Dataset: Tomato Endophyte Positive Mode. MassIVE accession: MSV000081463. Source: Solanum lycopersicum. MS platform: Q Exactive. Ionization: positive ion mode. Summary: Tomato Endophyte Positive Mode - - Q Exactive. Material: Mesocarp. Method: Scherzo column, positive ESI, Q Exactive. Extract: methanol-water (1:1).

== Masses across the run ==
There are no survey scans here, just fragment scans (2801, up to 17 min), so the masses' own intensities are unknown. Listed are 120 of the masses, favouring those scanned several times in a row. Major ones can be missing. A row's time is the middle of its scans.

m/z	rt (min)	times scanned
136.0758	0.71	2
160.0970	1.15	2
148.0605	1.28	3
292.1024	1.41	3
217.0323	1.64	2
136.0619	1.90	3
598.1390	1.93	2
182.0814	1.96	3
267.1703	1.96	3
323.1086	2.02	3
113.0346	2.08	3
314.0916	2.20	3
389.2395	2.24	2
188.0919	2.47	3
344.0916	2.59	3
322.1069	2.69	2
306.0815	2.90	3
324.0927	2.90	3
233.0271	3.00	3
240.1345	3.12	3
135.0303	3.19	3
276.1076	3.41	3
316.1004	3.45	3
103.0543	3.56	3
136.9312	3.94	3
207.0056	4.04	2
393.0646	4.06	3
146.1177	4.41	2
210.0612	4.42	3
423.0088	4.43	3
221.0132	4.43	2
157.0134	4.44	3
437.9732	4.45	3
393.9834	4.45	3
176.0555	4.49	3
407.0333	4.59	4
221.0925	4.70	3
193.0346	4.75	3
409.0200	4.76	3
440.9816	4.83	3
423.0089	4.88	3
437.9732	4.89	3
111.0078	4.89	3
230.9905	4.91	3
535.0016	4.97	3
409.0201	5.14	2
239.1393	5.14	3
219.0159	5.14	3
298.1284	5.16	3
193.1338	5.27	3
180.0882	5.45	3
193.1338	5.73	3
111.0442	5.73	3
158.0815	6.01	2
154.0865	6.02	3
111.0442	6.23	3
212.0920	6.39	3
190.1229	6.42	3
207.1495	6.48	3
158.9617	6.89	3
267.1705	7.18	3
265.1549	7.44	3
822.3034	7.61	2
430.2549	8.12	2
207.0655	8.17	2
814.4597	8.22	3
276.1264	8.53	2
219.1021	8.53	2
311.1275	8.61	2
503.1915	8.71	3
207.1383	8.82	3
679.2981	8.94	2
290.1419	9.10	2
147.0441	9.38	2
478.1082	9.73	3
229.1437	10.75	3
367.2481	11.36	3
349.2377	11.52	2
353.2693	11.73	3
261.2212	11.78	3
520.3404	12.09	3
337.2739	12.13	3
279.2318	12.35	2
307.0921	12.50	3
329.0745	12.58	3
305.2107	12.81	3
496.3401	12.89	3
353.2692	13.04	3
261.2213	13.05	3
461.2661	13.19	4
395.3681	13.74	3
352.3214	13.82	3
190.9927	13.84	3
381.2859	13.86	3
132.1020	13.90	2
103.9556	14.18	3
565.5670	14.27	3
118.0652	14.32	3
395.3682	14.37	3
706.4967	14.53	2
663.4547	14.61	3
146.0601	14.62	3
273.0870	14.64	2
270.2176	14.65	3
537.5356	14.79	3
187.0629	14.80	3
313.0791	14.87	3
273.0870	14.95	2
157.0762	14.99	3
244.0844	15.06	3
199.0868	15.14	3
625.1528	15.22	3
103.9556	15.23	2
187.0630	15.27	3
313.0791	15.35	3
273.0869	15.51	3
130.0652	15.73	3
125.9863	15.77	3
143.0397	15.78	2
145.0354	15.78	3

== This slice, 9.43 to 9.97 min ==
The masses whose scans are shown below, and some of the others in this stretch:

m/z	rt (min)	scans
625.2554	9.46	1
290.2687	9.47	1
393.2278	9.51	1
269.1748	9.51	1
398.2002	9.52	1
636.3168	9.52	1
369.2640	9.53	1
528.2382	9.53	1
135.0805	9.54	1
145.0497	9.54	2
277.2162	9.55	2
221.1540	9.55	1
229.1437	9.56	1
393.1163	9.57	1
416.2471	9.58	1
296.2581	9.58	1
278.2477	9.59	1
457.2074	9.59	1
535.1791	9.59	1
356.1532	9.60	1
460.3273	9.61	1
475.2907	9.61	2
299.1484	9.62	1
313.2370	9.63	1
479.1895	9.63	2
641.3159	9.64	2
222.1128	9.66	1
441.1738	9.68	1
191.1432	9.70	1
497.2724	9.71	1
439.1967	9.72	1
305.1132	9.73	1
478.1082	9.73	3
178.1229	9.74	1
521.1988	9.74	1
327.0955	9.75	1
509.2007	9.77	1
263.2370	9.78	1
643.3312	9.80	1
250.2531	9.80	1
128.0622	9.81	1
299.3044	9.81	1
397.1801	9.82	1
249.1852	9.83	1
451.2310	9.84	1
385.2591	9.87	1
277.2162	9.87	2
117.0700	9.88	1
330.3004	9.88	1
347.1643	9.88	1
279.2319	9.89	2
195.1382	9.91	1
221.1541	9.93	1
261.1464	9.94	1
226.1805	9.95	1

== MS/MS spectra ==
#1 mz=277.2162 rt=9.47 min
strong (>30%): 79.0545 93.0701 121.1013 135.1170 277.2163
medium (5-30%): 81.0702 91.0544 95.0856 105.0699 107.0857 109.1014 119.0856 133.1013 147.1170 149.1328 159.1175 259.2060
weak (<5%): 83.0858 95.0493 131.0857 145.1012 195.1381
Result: Ion formula C18H29O2+; adduct and structure open. (p = 1.00).
Peaks:
- m/z 277.2163 precursor
- m/z 259.2060 C18H27O+
- m/z 195.1381 C12H19O2+
- m/z 159.1175 C12H15+
- m/z 149.1328 C11H17+
- m/z 147.1170 C11H15+
- m/z 145.1012 C11H13+
- m/z 135.1170 C10H15+
- m/z 133.1013 C10H13+
- m/z 131.0857 C10H11+
- m/z 121.1013 C9H13+
- m/z 119.0856 C9H11+
- m/z 109.1014 C8H13+
- m/z 107.0857 C8H11+
- m/z 105.0699 C8H9+
- m/z 95.0856 C7H11+
- m/z 95.0493 C6H7O+
- m/z 93.0701 C7H9+
- m/z 91.0544 C7H7+
- m/z 83.0858 C6H11+
- m/z 81.0702 C6H9+
- m/z 79.0545 C6H7+

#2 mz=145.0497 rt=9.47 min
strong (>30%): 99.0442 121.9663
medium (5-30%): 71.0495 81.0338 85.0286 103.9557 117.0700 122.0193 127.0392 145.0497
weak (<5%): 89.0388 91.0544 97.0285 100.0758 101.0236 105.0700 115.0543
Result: Ion formula C6H9O4+; adduct and structure open. (p = 1.00).
Peaks:
- m/z 145.0497 precursor
- m/z 127.0392 C6H7O3+
- m/z 99.0442 C5H7O2+
- m/z 85.0286 C4H5O2+
- m/z 81.0338 C5H5O+
- m/z 71.0495 C4H7O+

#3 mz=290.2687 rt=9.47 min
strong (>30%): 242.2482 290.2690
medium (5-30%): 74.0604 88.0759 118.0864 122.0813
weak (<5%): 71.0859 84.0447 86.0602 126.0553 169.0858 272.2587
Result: Ion formula C16H36NO3+; adduct and structure open. (p = 0.99).
Peaks:
- m/z 290.2690 precursor
- m/z 272.2587 C16H34NO2+
- m/z 242.2482 C15H32NO+
- m/z 122.0813 C4H12NO3+
- m/z 118.0864 C5H12NO2+
- m/z 88.0759 C4H10NO+
- m/z 84.0447 C4H6NO+
- m/z 74.0604 C3H8NO+
- m/z 71.0859 C5H11+

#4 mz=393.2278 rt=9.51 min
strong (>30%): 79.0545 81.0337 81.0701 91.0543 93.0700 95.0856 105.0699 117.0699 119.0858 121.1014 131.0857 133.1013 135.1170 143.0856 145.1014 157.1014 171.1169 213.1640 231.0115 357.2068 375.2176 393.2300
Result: Ion formula probably C22H33O6+. (p = 0.87).
Peaks:
- m/z 393.2300 precursor
- m/z 375.2176 C22H31O5+
- m/z 357.2068 C22H29O4+
- m/z 213.1640 C16H21+
- m/z 171.1169 C13H15+
- m/z 157.1014 C12H13+
- m/z 145.1014 C11H13+
- m/z 143.0856 C11H11+
- m/z 135.1170 C10H15+
- m/z 133.1013 C10H13+
- m/z 131.0857 C10H11+
- m/z 121.1014 C9H13+
- m/z 119.0858 C9H11+
- m/z 117.0699 C9H9+
- m/z 105.0699 C8H9+
- m/z 95.0856 C7H11+
- m/z 93.0700 C7H9+
- m/z 91.0543 C7H7+
- m/z 81.0701 C6H9+
- m/z 81.0337 C5H5O+
- m/z 79.0545 C6H7+

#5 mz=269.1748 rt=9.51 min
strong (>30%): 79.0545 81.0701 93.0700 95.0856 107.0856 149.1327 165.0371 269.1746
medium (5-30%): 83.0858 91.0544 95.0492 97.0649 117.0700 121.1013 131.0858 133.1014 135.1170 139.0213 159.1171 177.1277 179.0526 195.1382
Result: Ion formula C15H25O4+; adduct and structure open. (p = 1.00).
Peaks:
- m/z 269.1746 precursor
- m/z 195.1382 C12H19O2+
- m/z 177.1277 C12H17O+
- m/z 159.1171 C12H15+
- m/z 149.1327 C11H17+
- m/z 135.1170 C10H15+
- m/z 133.1014 C10H13+
- m/z 131.0858 C10H11+
- m/z 121.1013 C9H13+
- m/z 117.0700 C9H9+
- m/z 107.0856 C8H11+
- m/z 97.0649 C6H9O+
- m/z 95.0856 C7H11+
- m/z 95.0492 C6H7O+
- m/z 93.0700 C7H9+
- m/z 91.0544 C7H7+
- m/z 83.0858 C6H11+
- m/z 81.0701 C6H9+
- m/z 79.0545 C6H7+

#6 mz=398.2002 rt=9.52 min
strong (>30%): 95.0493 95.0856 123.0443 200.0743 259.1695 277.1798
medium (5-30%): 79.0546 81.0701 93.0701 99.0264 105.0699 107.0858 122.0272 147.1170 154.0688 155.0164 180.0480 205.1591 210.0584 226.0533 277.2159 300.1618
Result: Ion formula probably C20H32NO5S+. (p = 0.70).
Peaks:
- m/z 277.2159 C18H29O2+
- m/z 277.1798 C17H25O3+
- m/z 259.1695 C17H23O2+
- m/z 226.0533 C10H12NO3S+
- m/z 210.0584 C10H12NO2S+
- m/z 205.1591 C14H21O+
- m/z 200.0743 C9H14NO2S+
- m/z 180.0480 C9H10NOS+
- m/z 155.0164 C7H7O2S+
- m/z 154.0688 C8H12NS+
- m/z 147.1170 C11H15+
- m/z 123.0443 C7H7O2+
- m/z 122.0272 C3H8NO2S+
- m/z 107.0858 C8H11+
- m/z 105.0699 C8H9+
- m/z 99.0264 C5H7S+
- m/z 95.0856 C7H11+
- m/z 95.0493 C6H7O+
- m/z 93.0701 C7H9+
- m/z 81.0701 C6H9+
- m/z 79.0546 C6H7+

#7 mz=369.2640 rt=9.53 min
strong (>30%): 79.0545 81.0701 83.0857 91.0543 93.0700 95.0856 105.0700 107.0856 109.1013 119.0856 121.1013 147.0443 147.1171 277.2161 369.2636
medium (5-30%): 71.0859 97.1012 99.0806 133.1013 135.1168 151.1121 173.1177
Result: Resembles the [M+H]+ spectrum of MG 18:2 (m/z 355.2843); the precursor differs by +O -H2. Likely C21H36O5, observed as [M+H]+. The link is tentative.
Peaks:
- m/z 369.2636 precursor
- m/z 277.2161 C18H29O2+
- m/z 151.1121 C10H15O+
- m/z 147.1171 C11H15+
- m/z 135.1168 C10H15+
- m/z 133.1013 C10H13+
- m/z 121.1013 C9H13+
- m/z 119.0856 C9H11+
- m/z 109.1013 C8H13+
- m/z 107.0856 C8H11+
- m/z 105.0700 C8H9+
- m/z 99.0806 C6H11O+
- m/z 97.1012 C7H13+
- m/z 95.0856 C7H11+
- m/z 93.0700 C7H9+
- m/z 91.0543 C7H7+
- m/z 83.0857 C6H11+
- m/z 81.0701 C6H9+
- m/z 79.0545 C6H7+

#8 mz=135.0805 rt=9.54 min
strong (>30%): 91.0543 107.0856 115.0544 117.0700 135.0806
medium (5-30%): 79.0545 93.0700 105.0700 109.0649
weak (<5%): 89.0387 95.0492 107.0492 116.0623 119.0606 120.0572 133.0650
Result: Ion formula C9H11O+; adduct and structure open. (p = 1.00).
Peaks:
- m/z 135.0806 precursor
- m/z 117.0700 C9H9+
- m/z 109.0649 C7H9O+
- m/z 107.0856 C8H11+
- m/z 107.0492 C7H7O+
- m/z 105.0700 C8H9+
- m/z 95.0492 C6H7O+
- m/z 93.0700 C7H9+
- m/z 91.0543 C7H7+
- m/z 79.0545 C6H7+

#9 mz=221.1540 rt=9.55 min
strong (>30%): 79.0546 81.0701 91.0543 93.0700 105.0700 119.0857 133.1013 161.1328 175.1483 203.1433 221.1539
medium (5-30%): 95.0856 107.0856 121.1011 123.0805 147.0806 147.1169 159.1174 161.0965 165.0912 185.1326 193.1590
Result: Ion formula C14H21O2+; adduct and structure open. (p = 1.00).
Peaks:
- m/z 221.1539 precursor
- m/z 203.1433 C14H19O+
- m/z 193.1590 C13H21O+
- m/z 185.1326 C14H17+
- m/z 175.1483 C13H19+
- m/z 165.0912 C10H13O2+
- m/z 161.1328 C12H17+
- m/z 161.0965 C11H13O+
- m/z 159.1174 C12H15+
- m/z 147.1169 C11H15+
- m/z 147.0806 C10H11O+
- m/z 133.1013 C10H13+
- m/z 123.0805 C8H11O+
- m/z 121.1011 C9H13+
- m/z 119.0857 C9H11+
- m/z 107.0856 C8H11+
- m/z 105.0700 C8H9+
- m/z 95.0856 C7H11+
- m/z 93.0700 C7H9+
- m/z 91.0543 C7H7+
- m/z 81.0701 C6H9+
- m/z 79.0546 C6H7+

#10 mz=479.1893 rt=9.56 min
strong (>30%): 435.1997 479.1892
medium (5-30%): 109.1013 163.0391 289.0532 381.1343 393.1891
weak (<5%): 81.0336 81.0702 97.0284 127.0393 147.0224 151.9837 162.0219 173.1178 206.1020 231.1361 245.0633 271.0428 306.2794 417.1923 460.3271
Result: C22H32NaO10+; most likely C22H32O10 as [M+Na]+. No structure assigned. (p = 0.99).
Peaks:
- m/z 479.1892 precursor
- m/z 435.1997 C21H32NaO8+
- m/z 393.1891 C19H30NaO7+
- m/z 289.0532 C9H14NaO9+
- m/z 271.0428 C9H12NaO8+
- m/z 245.0633 C8H14NaO7+
- m/z 231.1361 C13H20NaO2+
- m/z 173.1178 C9H17O3+
- m/z 163.0391 C9H7O3+
- m/z 127.0393 C6H7O3+
- m/z 109.1013 C8H13+
- m/z 97.0284 C5H5O2+
- m/z 81.0702 C6H9+
- m/z 81.0336 C5H5O+

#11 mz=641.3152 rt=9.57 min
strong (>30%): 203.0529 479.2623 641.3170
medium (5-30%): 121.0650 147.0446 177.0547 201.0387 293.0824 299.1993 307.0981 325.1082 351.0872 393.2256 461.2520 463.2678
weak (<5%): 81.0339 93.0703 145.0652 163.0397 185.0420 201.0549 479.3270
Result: C30H50NaO13+; most likely C30H50O13 as [M+Na]+. No structure assigned. (p = 0.95).
Peaks:
- m/z 641.3170 precursor
- m/z 479.2623 C24H40NaO8+
- m/z 461.2520 C24H38NaO7+
- m/z 393.2256 C20H34NaO6+
- m/z 351.0872 C20H15O6+
- m/z 325.1082 C19H17O5+
- m/z 307.0981 C19H15O4+
- m/z 299.1993 C18H28NaO2+
- m/z 293.0824 C18H13O4+
- m/z 203.0529 C6H12NaO6+
- m/z 177.0547 C10H9O3+
- m/z 147.0446 C9H7O2+
- m/z 121.0650 C8H9O+

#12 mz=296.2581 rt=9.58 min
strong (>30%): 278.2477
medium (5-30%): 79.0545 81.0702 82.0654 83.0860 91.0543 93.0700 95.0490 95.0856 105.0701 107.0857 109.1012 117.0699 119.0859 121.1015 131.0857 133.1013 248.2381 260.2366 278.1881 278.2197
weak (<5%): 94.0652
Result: C18H34NO2+; most likely C18H33NO2 as [M+H]+. No structure assigned. (p = 0.98).
Peaks:
- m/z 278.2477 C18H32NO+
- m/z 260.2366 C18H30N+
- m/z 248.2381 C17H30N+
- m/z 133.1013 C10H13+
- m/z 131.0857 C10H11+
- m/z 121.1015 C9H13+
- m/z 119.0859 C9H11+
- m/z 117.0699 C9H9+
- m/z 109.1012 C8H13+
- m/z 107.0857 C8H11+
- m/z 105.0701 C8H9+
- m/z 95.0856 C7H11+
- m/z 95.0490 C6H7O+
- m/z 94.0652 C6H8N+
- m/z 93.0700 C7H9+
- m/z 91.0543 C7H7+
- m/z 83.0860 C6H11+
- m/z 82.0654 C5H8N+
- m/z 81.0702 C6H9+
- m/z 79.0545 C6H7+

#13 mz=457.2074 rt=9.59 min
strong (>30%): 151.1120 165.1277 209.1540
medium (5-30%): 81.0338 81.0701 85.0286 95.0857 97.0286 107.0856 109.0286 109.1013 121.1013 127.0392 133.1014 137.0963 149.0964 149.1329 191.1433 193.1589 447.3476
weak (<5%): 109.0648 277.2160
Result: Comes out with scan 10, and together they fit one molecule, C22H32O10, as [M+Na]+ there and [M+H]+ here. The ion is then C22H33O10+.
Peaks:
- m/z 277.2160 C18H29O2+
- m/z 209.1540 C13H21O2+
- m/z 193.1589 C13H21O+
- m/z 191.1433 C13H19O+
- m/z 165.1277 C11H17O+
- m/z 151.1120 C10H15O+
- m/z 149.1329 C11H17+
- m/z 149.0964 C10H13O+
- m/z 137.0963 C9H13O+
- m/z 133.1014 C10H13+
- m/z 127.0392 C6H7O3+
- m/z 121.1013 C9H13+
- m/z 109.1013 C8H13+
- m/z 109.0648 C7H9O+
- m/z 109.0286 C6H5O2+
- m/z 107.0856 C8H11+
- m/z 97.0286 C5H5O2+
- m/z 95.0857 C7H11+
- m/z 85.0286 C4H5O2+
- m/z 81.0701 C6H9+
- m/z 81.0338 C5H5O+
Candidates for C22H32O10 [M+H]+, with the chance of each:
- CC1=CC(=O)CC(C)(C)C1C=CC(C)OC1OC(COC(=O)CC(=O)O)C(O)C(O)C1O (in silico) 15%
- other 85%

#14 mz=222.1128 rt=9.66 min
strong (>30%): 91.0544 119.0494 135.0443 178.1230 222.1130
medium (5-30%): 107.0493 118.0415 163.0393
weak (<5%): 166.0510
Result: Ion formula C12H16NO3+; adduct and structure open. (p = 1.00).
Peaks:
- m/z 222.1130 precursor
- m/z 178.1230 C11H16NO+
- m/z 163.0393 C9H7O3+
- m/z 135.0443 C8H7O2+
- m/z 119.0494 C8H7O+
- m/z 118.0415 C8H6O+•
- m/z 107.0493 C7H7O+
- m/z 91.0544 C7H7+

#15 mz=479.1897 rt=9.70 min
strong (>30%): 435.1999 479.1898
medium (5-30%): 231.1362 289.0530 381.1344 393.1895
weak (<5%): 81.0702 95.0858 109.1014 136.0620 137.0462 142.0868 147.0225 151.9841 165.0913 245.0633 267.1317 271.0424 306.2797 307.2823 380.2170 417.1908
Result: C22H32NaO10+; most likely C22H32O10 as [M+Na]+. No structure assigned. (p = 0.97).
Peaks:
- m/z 479.1898 precursor
- m/z 435.1999 C21H32NaO8+
- m/z 417.1908 C21H30NaO7+
- m/z 393.1895 C19H30NaO7+
- m/z 289.0530 C9H14NaO9+
- m/z 271.0424 C9H12NaO8+
- m/z 245.0633 C8H14NaO7+
- m/z 231.1362 C13H20NaO2+
- m/z 165.0913 C10H13O2+
- m/z 109.1014 C8H13+
- m/z 95.0858 C7H11+
- m/z 81.0702 C6H9+
Candidates for C22H32O10 [M+Na]+, with the chance of each:
- CC1=CC(=O)CC(C)(C)C1C=CC(C)OC1OC(COC(=O)CC(=O)O)C(O)C(O)C1O (in silico) 12%
- CC(=O)C=CC1=C(C)CC(OC2OC(COC(=O)CC(=O)O)C(O)C(O)C2O)CC1(C)C (in silico) 3%
- other 85%

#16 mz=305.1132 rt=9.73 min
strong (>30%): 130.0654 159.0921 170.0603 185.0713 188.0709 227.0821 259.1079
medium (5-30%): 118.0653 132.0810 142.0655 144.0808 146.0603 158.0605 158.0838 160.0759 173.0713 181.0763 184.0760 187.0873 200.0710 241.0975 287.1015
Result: C15H17N2O5+; most likely C15H16N2O5 as [M+H]+. No structure assigned. (p = 1.00).
Peaks:
- m/z 259.1079 C14H15N2O3+
- m/z 241.0975 C14H13N2O2+
- m/z 227.0821 C13H11N2O2+
- m/z 200.0710 C12H10NO2+
- m/z 188.0709 C11H10NO2+
- m/z 187.0873 C11H11N2O+
- m/z 185.0713 C11H9N2O+
- m/z 184.0760 C12H10NO+
- m/z 181.0763 C12H9N2+
- m/z 173.0713 C10H9N2O+
- m/z 170.0603 C11H8NO+
- m/z 160.0759 C10H10NO+
- m/z 159.0921 C10H11N2+
- m/z 158.0605 C10H8NO+
- m/z 146.0603 C9H8NO+
- m/z 144.0808 C10H10N+
- m/z 142.0655 C10H8N+
- m/z 132.0810 C9H10N+
- m/z 130.0654 C9H8N+
- m/z 118.0653 C8H8N+
Candidates for C15H16N2O5 [M+H]+, with the chance of each:
- COC(=O)CC(=O)NC(Cc1c[nH]c2ccccc12)C(=O)O (in silico) 17%
- other 83%

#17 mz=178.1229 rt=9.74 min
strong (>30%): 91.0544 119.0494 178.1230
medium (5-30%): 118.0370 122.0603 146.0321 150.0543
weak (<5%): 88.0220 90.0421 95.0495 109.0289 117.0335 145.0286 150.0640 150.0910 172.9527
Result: Ion formula C11H16NO+; adduct and structure open. (p = 1.00).
Peaks:
- m/z 178.1230 precursor
- m/z 122.0603 C7H8NO+
- m/z 119.0494 C8H7O+
- m/z 91.0544 C7H7+

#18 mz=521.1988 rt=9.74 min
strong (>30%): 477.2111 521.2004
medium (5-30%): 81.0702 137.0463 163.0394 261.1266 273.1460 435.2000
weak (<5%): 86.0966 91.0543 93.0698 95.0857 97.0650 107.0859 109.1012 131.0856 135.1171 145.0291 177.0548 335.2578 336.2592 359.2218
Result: Precursor loses C3H2O3 to 435.2000. Small ions: 95.0857 C7H11+, 81.0702 C6H9+.

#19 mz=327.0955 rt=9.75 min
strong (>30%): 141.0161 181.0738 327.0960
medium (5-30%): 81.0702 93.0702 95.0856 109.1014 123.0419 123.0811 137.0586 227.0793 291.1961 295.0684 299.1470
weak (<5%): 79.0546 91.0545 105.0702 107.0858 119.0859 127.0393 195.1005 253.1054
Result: Elutes with scan 16, and together they fit one molecule, C15H16N2O5, as [M+H]+ there and [M+Na]+ here. So this ion is probably C15H16N2NaO5+.
Peaks:
- m/z 327.0960 precursor
- m/z 295.0684 C14H12N2NaO4+
- m/z 227.0793 C11H12N2NaO2+
- m/z 181.0738 C10H10N2Na+
- m/z 141.0161 C4H6NaO4+
- m/z 127.0393 C6H7O3+
- m/z 123.0811 C8H11O+
- m/z 123.0419 C5H8NaO2+
- m/z 119.0859 C9H11+
- m/z 109.1014 C8H13+
- m/z 107.0858 C8H11+
- m/z 105.0702 C8H9+
- m/z 95.0856 C7H11+
- m/z 93.0702 C7H9+
- m/z 91.0545 C7H7+
- m/z 81.0702 C6H9+
- m/z 79.0546 C6H7+

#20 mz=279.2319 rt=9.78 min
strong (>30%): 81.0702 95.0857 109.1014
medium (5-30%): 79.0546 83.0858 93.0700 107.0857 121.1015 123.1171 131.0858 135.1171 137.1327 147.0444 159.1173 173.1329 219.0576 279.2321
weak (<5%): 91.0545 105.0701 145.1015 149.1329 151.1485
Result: Lipid FA 18:3 (C18H30O2, [M+H]+), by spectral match.
Peaks:
- m/z 279.2321 precursor
- m/z 151.1485 C11H19+
- m/z 149.1329 C11H17+
- m/z 145.1015 C11H13+
- m/z 137.1327 C10H17+
- m/z 135.1171 C10H15+
- m/z 131.0858 C10H11+
- m/z 123.1171 C9H15+
- m/z 121.1015 C9H13+
- m/z 109.1014 C8H13+
- m/z 107.0857 C8H11+
- m/z 105.0701 C8H9+
- m/z 95.0857 C7H11+
- m/z 93.0700 C7H9+
- m/z 91.0545 C7H7+
- m/z 83.0858 C6H11+
- m/z 81.0702 C6H9+
- m/z 79.0546 C6H7+

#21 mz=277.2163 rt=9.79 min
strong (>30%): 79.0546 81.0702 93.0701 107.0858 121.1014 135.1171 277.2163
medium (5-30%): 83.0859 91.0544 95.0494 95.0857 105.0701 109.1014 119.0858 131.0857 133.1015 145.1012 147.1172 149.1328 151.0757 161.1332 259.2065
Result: Ion formula C18H29O2+; adduct and structure open. (p = 1.00).
Peaks:
- m/z 277.2163 precursor
- m/z 259.2065 C18H27O+
- m/z 161.1332 C12H17+
- m/z 151.0757 C9H11O2+
- m/z 149.1328 C11H17+
- m/z 147.1172 C11H15+
- m/z 145.1012 C11H13+
- m/z 135.1171 C10H15+
- m/z 133.1015 C10H13+
- m/z 131.0857 C10H11+
- m/z 121.1014 C9H13+
- m/z 119.0858 C9H11+
- m/z 109.1014 C8H13+
- m/z 107.0858 C8H11+
- m/z 105.0701 C8H9+
- m/z 95.0857 C7H11+
- m/z 95.0494 C6H7O+
- m/z 93.0701 C7H9+
- m/z 91.0544 C7H7+
- m/z 83.0859 C6H11+
- m/z 81.0702 C6H9+
- m/z 79.0546 C6H7+

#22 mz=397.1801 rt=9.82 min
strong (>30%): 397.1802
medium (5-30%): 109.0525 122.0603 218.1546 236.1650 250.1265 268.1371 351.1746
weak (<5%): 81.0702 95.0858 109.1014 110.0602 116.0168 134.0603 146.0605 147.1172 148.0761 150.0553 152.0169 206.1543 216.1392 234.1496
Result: Tentative formulas, best first: C19H29N2O5S+, score 0.58. The first would be C19H28N2O5S as [M+H]+. Under C19H29N2O5S+: peaks explained: 351.1746 C18H27N2O3S+, 268.1371 C14H22NO2S+, 250.1265 C14H20NOS+, 236.1650 C14H22NO2+, 234.1496 C14H20NO2+, 218.1546 C14H20NO+, 216.1392 C14H18NO+, 206.1543 C13H20NO+, 152.0169 C7H6NOS+, 150.0553 C8H8NO2+, 148.0761 C9H10NO+, 147.1172 C11H15+, 146.0605 C9H8NO+, 134.0603 C8H8NO+, 122.0603 C7H8NO+, 116.0168 C4H6NOS+, 110.0602 C6H8NO+, 109.1014 C8H13+, 95.0858 C7H11+, 81.0702 C6H9+. Precursor loses CH2O2 to 351.1746, C5H7NO3 to 268.1371.

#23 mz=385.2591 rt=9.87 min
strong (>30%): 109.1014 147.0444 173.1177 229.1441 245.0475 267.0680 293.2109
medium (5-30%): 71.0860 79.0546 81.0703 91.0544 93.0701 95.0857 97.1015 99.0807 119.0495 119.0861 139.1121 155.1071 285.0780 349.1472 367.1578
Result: Tentatively the lipid MG 18:3;O2 (C21H36O6, [M+H]+). (p = 0.56).
Peaks:
- m/z 293.2109 C18H29O3+
- m/z 229.1441 C12H21O4+
- m/z 173.1177 C9H17O3+
- m/z 155.1071 C9H15O2+
- m/z 147.0444 C9H7O2+
- m/z 139.1121 C9H15O+
- m/z 119.0861 C9H11+
- m/z 119.0495 C8H7O+
- m/z 109.1014 C8H13+
- m/z 99.0807 C6H11O+
- m/z 97.1015 C7H13+
- m/z 95.0857 C7H11+
- m/z 93.0701 C7H9+
- m/z 91.0544 C7H7+
- m/z 81.0703 C6H9+
- m/z 79.0546 C6H7+
- m/z 71.0860 C5H11+

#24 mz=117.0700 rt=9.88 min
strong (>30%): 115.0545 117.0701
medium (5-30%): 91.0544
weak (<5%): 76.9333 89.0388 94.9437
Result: Ion formula C9H9+; adduct and structure open.

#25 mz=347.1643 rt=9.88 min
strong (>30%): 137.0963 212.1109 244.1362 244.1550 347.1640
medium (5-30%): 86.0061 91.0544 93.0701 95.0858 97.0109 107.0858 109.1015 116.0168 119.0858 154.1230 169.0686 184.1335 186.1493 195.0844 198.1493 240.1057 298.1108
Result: Tentative formulas, best first: C15H27N2O5S+, score 0.60. The first would be C15H26N2O5S as [M+H]+. Under C15H27N2O5S+: assigned ions: 298.1108 C14H20NO4S+, 244.1550 C12H22NO4+, 244.1362 C12H22NO2S+, 240.1057 C12H18NO2S+, 212.1109 C11H18NOS+, 198.1493 C11H20NO2+, 195.0844 C11H15OS+, 186.1493 C10H20NO2+, 184.1335 C10H18NO2+, 169.0686 C9H13OS+, 154.1230 C9H16NO+, 137.0963 C9H13O+, 119.0858 C9H11+, 116.0168 C4H6NOS+, 109.1015 C8H13+, 107.0858 C8H11+, 97.0109 C5H5S+, 95.0858 C7H11+, 93.0701 C7H9+, 91.0544 C7H7+, 86.0061 C3H4NS+.

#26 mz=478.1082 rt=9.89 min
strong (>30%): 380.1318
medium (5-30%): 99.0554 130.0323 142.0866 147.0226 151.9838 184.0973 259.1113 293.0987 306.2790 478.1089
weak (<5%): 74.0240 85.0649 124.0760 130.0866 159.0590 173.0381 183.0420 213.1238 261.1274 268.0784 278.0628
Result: Precursor loses H3PO4 to 380.1318. Small ions: 142.0866 C7H12NO2+, 99.0554 C4H7N2O+.

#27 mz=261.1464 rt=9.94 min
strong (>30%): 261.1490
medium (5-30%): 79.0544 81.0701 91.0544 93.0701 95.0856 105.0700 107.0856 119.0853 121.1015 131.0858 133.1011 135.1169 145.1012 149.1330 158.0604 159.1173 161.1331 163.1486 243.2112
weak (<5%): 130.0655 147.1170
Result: Small ions: 163.1486 C12H19+, 161.1331 C12H17+, 149.1330 C11H17+, 147.1170 C11H15+, 135.1169 C10H15+, 133.1011 C10H13+, 121.1015 C9H13+, 119.0853 C9H11+, 107.0856 C8H11+, 105.0700 C8H9+, 95.0856 C7H11+, 93.0701 C7H9+, 91.0544 C7H7+, 81.0701 C6H9+, 79.0544 C6H7+.

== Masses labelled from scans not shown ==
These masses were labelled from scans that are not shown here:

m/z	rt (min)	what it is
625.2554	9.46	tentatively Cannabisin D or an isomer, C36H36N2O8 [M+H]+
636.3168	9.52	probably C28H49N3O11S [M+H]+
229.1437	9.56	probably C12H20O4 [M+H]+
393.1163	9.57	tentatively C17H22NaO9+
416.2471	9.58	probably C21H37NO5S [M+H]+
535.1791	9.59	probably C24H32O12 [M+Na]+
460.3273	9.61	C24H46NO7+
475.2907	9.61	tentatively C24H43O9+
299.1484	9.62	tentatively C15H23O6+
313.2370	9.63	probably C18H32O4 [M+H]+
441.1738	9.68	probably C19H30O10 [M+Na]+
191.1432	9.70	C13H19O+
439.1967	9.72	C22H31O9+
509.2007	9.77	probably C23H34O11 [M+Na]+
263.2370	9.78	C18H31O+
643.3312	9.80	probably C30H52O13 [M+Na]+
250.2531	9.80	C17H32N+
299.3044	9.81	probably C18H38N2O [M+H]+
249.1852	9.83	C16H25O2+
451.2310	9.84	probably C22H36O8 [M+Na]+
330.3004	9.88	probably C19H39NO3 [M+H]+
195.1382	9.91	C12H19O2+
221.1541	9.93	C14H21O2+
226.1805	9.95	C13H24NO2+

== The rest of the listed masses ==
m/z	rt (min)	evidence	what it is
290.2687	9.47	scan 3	C16H36NO3+
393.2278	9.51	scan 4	tentatively C22H33O6+
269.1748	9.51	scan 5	C15H25O4+
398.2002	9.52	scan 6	tentatively C20H32NO5S+
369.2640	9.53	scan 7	probably C21H36O5 [M+H]+
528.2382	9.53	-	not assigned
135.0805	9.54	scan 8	C9H11O+
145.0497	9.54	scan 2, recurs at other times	C6H9O4+ (perhaps background, or a peak's tail)
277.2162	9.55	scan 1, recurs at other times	C18H29O2+ (perhaps background, or a peak's tail)
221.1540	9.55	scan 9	C14H21O2+
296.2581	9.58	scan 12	probably C18H33NO2 [M+H]+
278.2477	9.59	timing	probably [M+H-H2O]+ of the molecule that gives 296.2581 (C18H33NO2)
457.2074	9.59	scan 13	probably C22H32O10 [M+H]+
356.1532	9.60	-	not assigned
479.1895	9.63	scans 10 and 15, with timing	probably [M+Na]+ of the molecule that gives 457.2074 (C22H32O10)
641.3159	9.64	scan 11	probably C30H50O13 [M+Na]+
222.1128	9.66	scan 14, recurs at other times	C12H16NO3+ (perhaps background, or a peak's tail)
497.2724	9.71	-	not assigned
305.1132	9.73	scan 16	probably C15H16N2O5 [M+H]+
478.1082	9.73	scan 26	not assigned
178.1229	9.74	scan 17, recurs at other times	C11H16NO+ (perhaps background, or a peak's tail)
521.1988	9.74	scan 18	not assigned
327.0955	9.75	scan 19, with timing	probably [M+Na]+ of the molecule that gives 305.1132 (C15H16N2O5)
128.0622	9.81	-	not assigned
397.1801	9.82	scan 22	not assigned
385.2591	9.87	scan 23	tentatively MG 18:3;O2, C21H36O6 [M+H]+
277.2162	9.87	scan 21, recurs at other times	C18H29O2+ (perhaps background, or a peak's tail)
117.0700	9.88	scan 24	probably C9H9+
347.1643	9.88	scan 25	not assigned
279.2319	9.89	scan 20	putatively FA 18:3, C18H30O2 [M+H]+
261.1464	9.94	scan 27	not assigned

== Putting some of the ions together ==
- At 9.58 min, 2 masses probably come from one molecule, C18H33NO2: 296.2581 [M+H]+ and 278.2477 [M+H-H2O]+.
- At 9.59 min, 2 masses probably come from one molecule, C22H32O10: 457.2074 [M+H]+ and 479.1895 [M+Na]+.
- At 9.73 min, 2 masses probably come from one molecule, C15H16N2O5: 305.1132 [M+H]+ and 327.0955 [M+Na]+.